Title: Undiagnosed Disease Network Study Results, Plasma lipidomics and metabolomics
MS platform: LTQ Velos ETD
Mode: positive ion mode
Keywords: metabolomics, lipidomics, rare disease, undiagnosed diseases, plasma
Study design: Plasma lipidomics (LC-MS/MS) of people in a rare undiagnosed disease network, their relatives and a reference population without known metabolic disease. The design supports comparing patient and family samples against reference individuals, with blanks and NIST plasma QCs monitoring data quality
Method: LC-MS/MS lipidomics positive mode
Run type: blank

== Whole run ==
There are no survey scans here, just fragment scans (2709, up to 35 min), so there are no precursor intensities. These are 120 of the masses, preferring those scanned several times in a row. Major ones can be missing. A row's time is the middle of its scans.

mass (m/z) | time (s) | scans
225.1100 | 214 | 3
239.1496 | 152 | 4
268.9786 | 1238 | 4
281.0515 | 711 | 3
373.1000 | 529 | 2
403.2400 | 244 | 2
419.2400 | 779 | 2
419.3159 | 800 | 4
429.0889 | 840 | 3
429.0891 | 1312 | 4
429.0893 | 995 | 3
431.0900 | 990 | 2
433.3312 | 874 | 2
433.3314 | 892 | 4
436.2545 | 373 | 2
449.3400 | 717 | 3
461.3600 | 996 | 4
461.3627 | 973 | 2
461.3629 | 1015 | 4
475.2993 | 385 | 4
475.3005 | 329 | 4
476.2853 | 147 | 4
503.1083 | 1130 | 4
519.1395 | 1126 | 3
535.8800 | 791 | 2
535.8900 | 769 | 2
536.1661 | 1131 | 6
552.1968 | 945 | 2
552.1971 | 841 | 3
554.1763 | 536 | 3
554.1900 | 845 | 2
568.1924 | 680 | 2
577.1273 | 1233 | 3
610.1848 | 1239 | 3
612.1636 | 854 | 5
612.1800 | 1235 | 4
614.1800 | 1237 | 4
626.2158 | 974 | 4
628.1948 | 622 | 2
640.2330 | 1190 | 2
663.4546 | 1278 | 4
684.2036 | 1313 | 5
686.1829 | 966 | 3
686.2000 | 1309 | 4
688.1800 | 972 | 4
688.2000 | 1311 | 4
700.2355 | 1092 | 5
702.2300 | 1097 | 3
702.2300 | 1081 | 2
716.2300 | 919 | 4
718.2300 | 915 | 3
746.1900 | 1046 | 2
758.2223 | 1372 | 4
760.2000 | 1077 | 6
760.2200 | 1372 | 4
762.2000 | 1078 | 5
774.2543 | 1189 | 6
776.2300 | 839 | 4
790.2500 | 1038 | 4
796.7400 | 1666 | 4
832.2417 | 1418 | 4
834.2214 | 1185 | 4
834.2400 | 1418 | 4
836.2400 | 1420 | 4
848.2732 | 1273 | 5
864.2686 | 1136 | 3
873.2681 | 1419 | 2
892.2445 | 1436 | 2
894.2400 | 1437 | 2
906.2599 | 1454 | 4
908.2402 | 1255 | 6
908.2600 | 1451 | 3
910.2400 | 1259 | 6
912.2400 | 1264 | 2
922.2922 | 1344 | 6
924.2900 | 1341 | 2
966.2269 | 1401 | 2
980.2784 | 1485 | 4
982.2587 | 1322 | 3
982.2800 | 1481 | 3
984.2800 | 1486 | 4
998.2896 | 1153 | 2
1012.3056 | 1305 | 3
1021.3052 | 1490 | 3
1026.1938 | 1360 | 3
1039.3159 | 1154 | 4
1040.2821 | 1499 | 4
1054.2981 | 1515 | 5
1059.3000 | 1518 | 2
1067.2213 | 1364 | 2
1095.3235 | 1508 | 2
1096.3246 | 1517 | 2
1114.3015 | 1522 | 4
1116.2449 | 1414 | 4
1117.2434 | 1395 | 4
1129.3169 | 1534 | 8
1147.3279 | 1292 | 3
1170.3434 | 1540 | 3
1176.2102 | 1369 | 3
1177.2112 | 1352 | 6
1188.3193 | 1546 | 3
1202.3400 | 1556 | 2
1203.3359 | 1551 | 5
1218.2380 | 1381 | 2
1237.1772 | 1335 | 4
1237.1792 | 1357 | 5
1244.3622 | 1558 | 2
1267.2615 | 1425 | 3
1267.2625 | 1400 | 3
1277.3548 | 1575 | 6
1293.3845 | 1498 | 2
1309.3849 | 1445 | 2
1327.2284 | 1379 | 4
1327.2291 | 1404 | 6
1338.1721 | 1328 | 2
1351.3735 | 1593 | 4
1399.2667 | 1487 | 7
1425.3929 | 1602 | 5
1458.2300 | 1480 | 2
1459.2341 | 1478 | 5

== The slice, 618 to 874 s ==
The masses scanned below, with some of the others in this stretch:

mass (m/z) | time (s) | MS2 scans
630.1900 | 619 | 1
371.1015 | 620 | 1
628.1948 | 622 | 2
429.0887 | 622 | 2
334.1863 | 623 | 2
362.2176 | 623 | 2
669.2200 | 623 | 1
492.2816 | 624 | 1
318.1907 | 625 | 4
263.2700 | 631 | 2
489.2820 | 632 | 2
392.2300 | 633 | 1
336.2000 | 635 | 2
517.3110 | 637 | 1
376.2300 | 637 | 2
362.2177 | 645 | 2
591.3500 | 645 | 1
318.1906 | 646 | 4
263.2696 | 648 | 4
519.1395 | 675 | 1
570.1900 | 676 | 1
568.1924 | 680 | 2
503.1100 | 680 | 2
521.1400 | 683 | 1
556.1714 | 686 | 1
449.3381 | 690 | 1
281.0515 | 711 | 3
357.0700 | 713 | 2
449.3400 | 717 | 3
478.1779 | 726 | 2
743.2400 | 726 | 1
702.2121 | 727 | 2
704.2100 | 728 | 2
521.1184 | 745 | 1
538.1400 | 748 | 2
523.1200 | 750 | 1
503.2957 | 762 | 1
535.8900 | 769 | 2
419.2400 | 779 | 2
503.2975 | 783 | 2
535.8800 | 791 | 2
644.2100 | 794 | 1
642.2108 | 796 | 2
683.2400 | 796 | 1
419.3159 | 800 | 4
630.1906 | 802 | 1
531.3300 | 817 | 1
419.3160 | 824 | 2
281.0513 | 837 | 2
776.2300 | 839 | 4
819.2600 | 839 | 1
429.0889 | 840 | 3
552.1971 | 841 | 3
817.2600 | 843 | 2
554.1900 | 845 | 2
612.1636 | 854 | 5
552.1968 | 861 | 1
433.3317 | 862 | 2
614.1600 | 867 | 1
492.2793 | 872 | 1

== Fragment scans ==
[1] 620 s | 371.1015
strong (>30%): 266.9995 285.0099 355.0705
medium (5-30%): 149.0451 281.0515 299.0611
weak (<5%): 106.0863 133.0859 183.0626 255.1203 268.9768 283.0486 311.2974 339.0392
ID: Likely siloxane background ion. This scan alone may not settle the call. Confidence 0.92.

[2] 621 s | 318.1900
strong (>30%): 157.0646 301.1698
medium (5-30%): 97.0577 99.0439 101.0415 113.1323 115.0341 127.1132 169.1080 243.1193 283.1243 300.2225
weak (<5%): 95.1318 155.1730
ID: Ion formula probably C15H28NO6+. This scan alone may not settle the call. Some main peaks are unassigned, so the spectrum may be mixed.

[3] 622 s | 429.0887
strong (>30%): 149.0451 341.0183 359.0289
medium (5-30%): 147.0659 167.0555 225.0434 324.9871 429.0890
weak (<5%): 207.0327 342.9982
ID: Likely siloxane background ion. Confidence 0.95.

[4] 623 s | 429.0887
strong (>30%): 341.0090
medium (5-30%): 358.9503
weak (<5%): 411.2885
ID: Likely siloxane background ion. This scan alone may not settle the call. Confidence 0.93.

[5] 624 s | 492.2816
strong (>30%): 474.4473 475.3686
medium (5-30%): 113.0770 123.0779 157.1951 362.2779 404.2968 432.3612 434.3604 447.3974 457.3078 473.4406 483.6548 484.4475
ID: Small ions: 157.1951 C11H25+.

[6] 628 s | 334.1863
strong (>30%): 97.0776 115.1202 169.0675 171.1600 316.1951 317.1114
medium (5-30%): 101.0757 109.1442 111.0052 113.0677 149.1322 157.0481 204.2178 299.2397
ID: Small ions: 149.1322 C11H17+.

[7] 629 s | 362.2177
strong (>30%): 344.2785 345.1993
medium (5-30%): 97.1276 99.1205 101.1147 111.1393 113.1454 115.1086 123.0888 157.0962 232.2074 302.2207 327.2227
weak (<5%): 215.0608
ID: Ion formula probably C17H32NO7+. This scan alone may not settle the call.

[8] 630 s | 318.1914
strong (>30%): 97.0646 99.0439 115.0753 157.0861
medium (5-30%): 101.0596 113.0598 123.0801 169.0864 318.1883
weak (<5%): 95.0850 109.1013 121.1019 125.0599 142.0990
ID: Ion C15H28NO6+, likely [M+NH4]+ of C15H24O6; structure open. Confidence 0.87.
Candidates for C15H24O6 [M+NH4]+, with the chance of each:
  CC=COC1C(C2COC(C)(C)O2)OC2OC(C)(C)OC21 (0.11)
  other (0.89)
Assigned peaks:
  m/z 95.0850 C7H11+
  m/z 97.0646 C6H9O+
  m/z 99.0439 C5H7O2+
  m/z 101.0596 C5H9O2+
  m/z 109.1013 C8H13+
  m/z 113.0598 C6H9O2+
  m/z 115.0753 C6H11O2+
  m/z 121.1019 C9H13+
  m/z 123.0801 C8H11O+
  m/z 125.0599 C7H9O2+
  m/z 157.0861 C8H13O3+
  m/z 169.0864 C9H13O3+
  m/z 318.1883 C15H28NO6+ precursor

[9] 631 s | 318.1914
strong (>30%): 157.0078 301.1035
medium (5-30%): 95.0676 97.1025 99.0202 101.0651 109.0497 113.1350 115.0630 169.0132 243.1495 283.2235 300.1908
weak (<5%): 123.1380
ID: The ion is C15H28NO6+. This scan alone may not settle the call. Some main peaks are unassigned, so the spectrum may be mixed.

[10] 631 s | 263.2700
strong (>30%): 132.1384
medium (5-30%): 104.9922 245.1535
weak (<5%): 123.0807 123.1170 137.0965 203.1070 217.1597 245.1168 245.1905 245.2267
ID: Ion formula probably C14H35N2O2+. Confidence 0.74.
Assigned peaks:
  m/z 132.1384 C7H18NO+

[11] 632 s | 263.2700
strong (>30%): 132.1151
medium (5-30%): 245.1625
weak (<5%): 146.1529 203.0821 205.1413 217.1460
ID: Ion formula probably C14H35N2O2+. This scan alone may not settle the call. Confidence 0.73.

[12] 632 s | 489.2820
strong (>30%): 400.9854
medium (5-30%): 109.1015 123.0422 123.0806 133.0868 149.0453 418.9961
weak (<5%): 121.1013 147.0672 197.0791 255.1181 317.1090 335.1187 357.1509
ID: Ion formula probably C26H42NaO7+. This scan alone may not settle the call. Some main peaks are unassigned, so the spectrum may be mixed.

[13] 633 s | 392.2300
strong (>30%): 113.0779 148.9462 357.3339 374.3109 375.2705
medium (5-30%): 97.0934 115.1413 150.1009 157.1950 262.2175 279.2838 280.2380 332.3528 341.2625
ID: Ion formula probably C18H34NO8+. This scan alone may not settle the call.

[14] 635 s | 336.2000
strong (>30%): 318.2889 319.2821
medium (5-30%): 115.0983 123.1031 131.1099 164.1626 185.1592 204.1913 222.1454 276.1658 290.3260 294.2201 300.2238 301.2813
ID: Ion formula probably C15H30NO7+. This ion alone may not settle the call.

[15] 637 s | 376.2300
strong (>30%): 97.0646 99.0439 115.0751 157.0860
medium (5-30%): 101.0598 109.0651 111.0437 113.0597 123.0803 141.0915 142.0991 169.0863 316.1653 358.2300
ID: Ranked ion formulas (unconfirmed): C16H35NNaO7+, score 0.74; C18H34NO7+, score 0.11. If right, neutral C16H35NO7, [M+Na]+. Assuming C16H35NNaO7+: fragment formulas: 169.0863 C9H13O3+, 157.0860 C8H13O3+, 141.0915 C8H13O2+, 123.0803 C8H11O+, 115.0751 C6H11O2+, 113.0597 C6H9O2+, 111.0437 C6H7O2+, 109.0651 C7H9O+, 101.0598 C5H9O2+, 99.0439 C5H7O2+, 97.0646 C6H9O+.

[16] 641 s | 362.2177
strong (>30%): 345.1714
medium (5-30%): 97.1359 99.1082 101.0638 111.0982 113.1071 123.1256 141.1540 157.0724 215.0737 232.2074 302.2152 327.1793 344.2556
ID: The ion is C17H32NO7+. This scan alone may not settle the call.

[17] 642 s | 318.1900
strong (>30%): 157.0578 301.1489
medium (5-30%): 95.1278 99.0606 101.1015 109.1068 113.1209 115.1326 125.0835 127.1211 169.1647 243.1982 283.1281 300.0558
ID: The ion is C15H28NO6+. This scan alone may not settle the call. Some main peaks are unassigned, so the spectrum may be mixed.

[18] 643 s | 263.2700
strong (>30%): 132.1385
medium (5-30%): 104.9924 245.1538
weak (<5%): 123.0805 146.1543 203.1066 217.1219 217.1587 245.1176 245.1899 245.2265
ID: Ion formula probably C14H35N2O2+. Confidence 0.74.
Assigned peaks:
  m/z 132.1385 C7H18NO+

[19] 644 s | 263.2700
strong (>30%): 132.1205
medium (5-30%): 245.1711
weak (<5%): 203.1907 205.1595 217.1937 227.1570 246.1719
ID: Ion formula probably C14H35N2O2+. This scan alone may not settle the call. Some main peaks are unassigned, so the spectrum may be mixed.

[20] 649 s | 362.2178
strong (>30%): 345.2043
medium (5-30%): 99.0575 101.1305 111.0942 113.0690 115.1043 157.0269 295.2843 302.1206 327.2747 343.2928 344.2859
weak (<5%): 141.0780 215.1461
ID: Ion formula probably C17H32NO7+. This scan alone may not settle the call.

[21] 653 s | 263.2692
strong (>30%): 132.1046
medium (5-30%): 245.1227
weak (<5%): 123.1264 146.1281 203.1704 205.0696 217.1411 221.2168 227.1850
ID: Ion formula probably C14H35N2O2+. This scan alone may not settle the call. Some main peaks are unassigned, so the spectrum may be mixed.

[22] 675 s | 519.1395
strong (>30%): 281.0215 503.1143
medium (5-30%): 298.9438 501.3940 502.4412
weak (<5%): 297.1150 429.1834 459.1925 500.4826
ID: Likely siloxane background ion. This scan alone may not settle the call. Confidence 0.93.

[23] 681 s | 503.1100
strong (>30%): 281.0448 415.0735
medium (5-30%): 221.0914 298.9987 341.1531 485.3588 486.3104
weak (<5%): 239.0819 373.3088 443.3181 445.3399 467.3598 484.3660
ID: Likely siloxane background ion. This scan alone may not settle the call. Confidence 0.82.

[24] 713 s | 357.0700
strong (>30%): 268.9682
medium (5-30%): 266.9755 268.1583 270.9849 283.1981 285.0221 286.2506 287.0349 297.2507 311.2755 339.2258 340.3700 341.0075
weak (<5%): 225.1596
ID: Ranked ion formulas (unconfirmed): C15H12F3N2O5+, score 0.08.

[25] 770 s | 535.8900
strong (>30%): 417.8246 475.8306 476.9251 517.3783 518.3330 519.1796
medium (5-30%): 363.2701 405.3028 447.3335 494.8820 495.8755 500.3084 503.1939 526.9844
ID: Likely inorganic or metal-containing ion. This scan alone may not settle the call. Confidence 0.78.

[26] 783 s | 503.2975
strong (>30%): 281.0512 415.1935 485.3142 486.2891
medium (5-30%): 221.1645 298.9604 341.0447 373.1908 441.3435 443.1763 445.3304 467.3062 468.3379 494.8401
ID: The ion is C29H43O7+. This scan alone may not settle the call.

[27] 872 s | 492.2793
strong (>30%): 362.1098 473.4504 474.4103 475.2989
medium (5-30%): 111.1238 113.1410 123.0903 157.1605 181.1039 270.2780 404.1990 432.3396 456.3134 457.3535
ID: Unknown.

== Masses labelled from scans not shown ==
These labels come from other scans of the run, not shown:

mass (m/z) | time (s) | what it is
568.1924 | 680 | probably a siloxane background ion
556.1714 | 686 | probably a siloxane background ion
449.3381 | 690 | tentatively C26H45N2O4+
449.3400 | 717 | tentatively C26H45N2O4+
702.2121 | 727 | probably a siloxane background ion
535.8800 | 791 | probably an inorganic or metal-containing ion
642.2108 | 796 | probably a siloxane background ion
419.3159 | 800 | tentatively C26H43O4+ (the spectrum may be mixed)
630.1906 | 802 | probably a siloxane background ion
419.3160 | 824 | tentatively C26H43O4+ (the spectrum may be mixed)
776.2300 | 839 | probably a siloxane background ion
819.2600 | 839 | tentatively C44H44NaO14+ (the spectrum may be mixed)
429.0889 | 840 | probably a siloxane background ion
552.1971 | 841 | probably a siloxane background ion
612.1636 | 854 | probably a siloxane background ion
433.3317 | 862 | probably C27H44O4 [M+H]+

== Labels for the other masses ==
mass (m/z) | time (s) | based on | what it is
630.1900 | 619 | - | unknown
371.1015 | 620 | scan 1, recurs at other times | probably a siloxane background ion (perhaps background, or a peak's tail)
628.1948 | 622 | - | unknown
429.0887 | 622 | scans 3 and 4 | probably a siloxane background ion
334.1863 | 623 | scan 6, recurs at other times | unknown (perhaps background, or a peak's tail)
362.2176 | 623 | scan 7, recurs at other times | tentatively C17H32NO7+ (perhaps background, or a peak's tail)
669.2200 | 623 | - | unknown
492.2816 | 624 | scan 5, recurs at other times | unknown (perhaps background, or a peak's tail)
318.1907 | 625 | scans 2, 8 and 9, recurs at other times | probably C15H24O6 [M+NH4]+ (perhaps background, or a peak's tail)
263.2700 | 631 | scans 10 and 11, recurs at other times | tentatively C14H35N2O2+ (perhaps background, or a peak's tail)
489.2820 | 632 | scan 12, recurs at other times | tentatively C26H42NaO7+ (the spectrum may be mixed) (perhaps background, or a peak's tail)
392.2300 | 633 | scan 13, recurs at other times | tentatively C18H34NO8+ (perhaps background, or a peak's tail)
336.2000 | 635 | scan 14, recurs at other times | tentatively C15H30NO7+ (perhaps background, or a peak's tail)
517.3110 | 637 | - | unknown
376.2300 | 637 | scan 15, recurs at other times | unknown (perhaps background, or a peak's tail)
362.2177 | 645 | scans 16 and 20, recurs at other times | probably C17H32NO7+ (perhaps background, or a peak's tail)
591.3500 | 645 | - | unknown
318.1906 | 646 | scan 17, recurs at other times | probably C15H28NO6+ (the spectrum may be mixed) (perhaps background, or a peak's tail)
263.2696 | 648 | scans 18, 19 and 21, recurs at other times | tentatively C14H35N2O2+ (perhaps background, or a peak's tail)
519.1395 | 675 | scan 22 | probably a siloxane background ion
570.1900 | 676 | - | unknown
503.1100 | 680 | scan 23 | probably a siloxane background ion
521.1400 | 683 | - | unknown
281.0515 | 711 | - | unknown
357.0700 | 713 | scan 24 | unknown
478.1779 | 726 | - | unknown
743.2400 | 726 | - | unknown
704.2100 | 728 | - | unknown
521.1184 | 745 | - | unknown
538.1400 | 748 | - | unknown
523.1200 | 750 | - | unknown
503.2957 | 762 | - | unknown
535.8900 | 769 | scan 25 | probably an inorganic or metal-containing ion
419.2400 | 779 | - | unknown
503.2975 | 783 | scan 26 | probably C29H43O7+
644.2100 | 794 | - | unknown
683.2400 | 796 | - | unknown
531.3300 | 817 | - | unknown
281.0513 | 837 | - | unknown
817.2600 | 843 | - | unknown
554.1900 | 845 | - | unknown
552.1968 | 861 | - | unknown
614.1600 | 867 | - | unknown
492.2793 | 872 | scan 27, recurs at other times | unknown (perhaps background, or a peak's tail)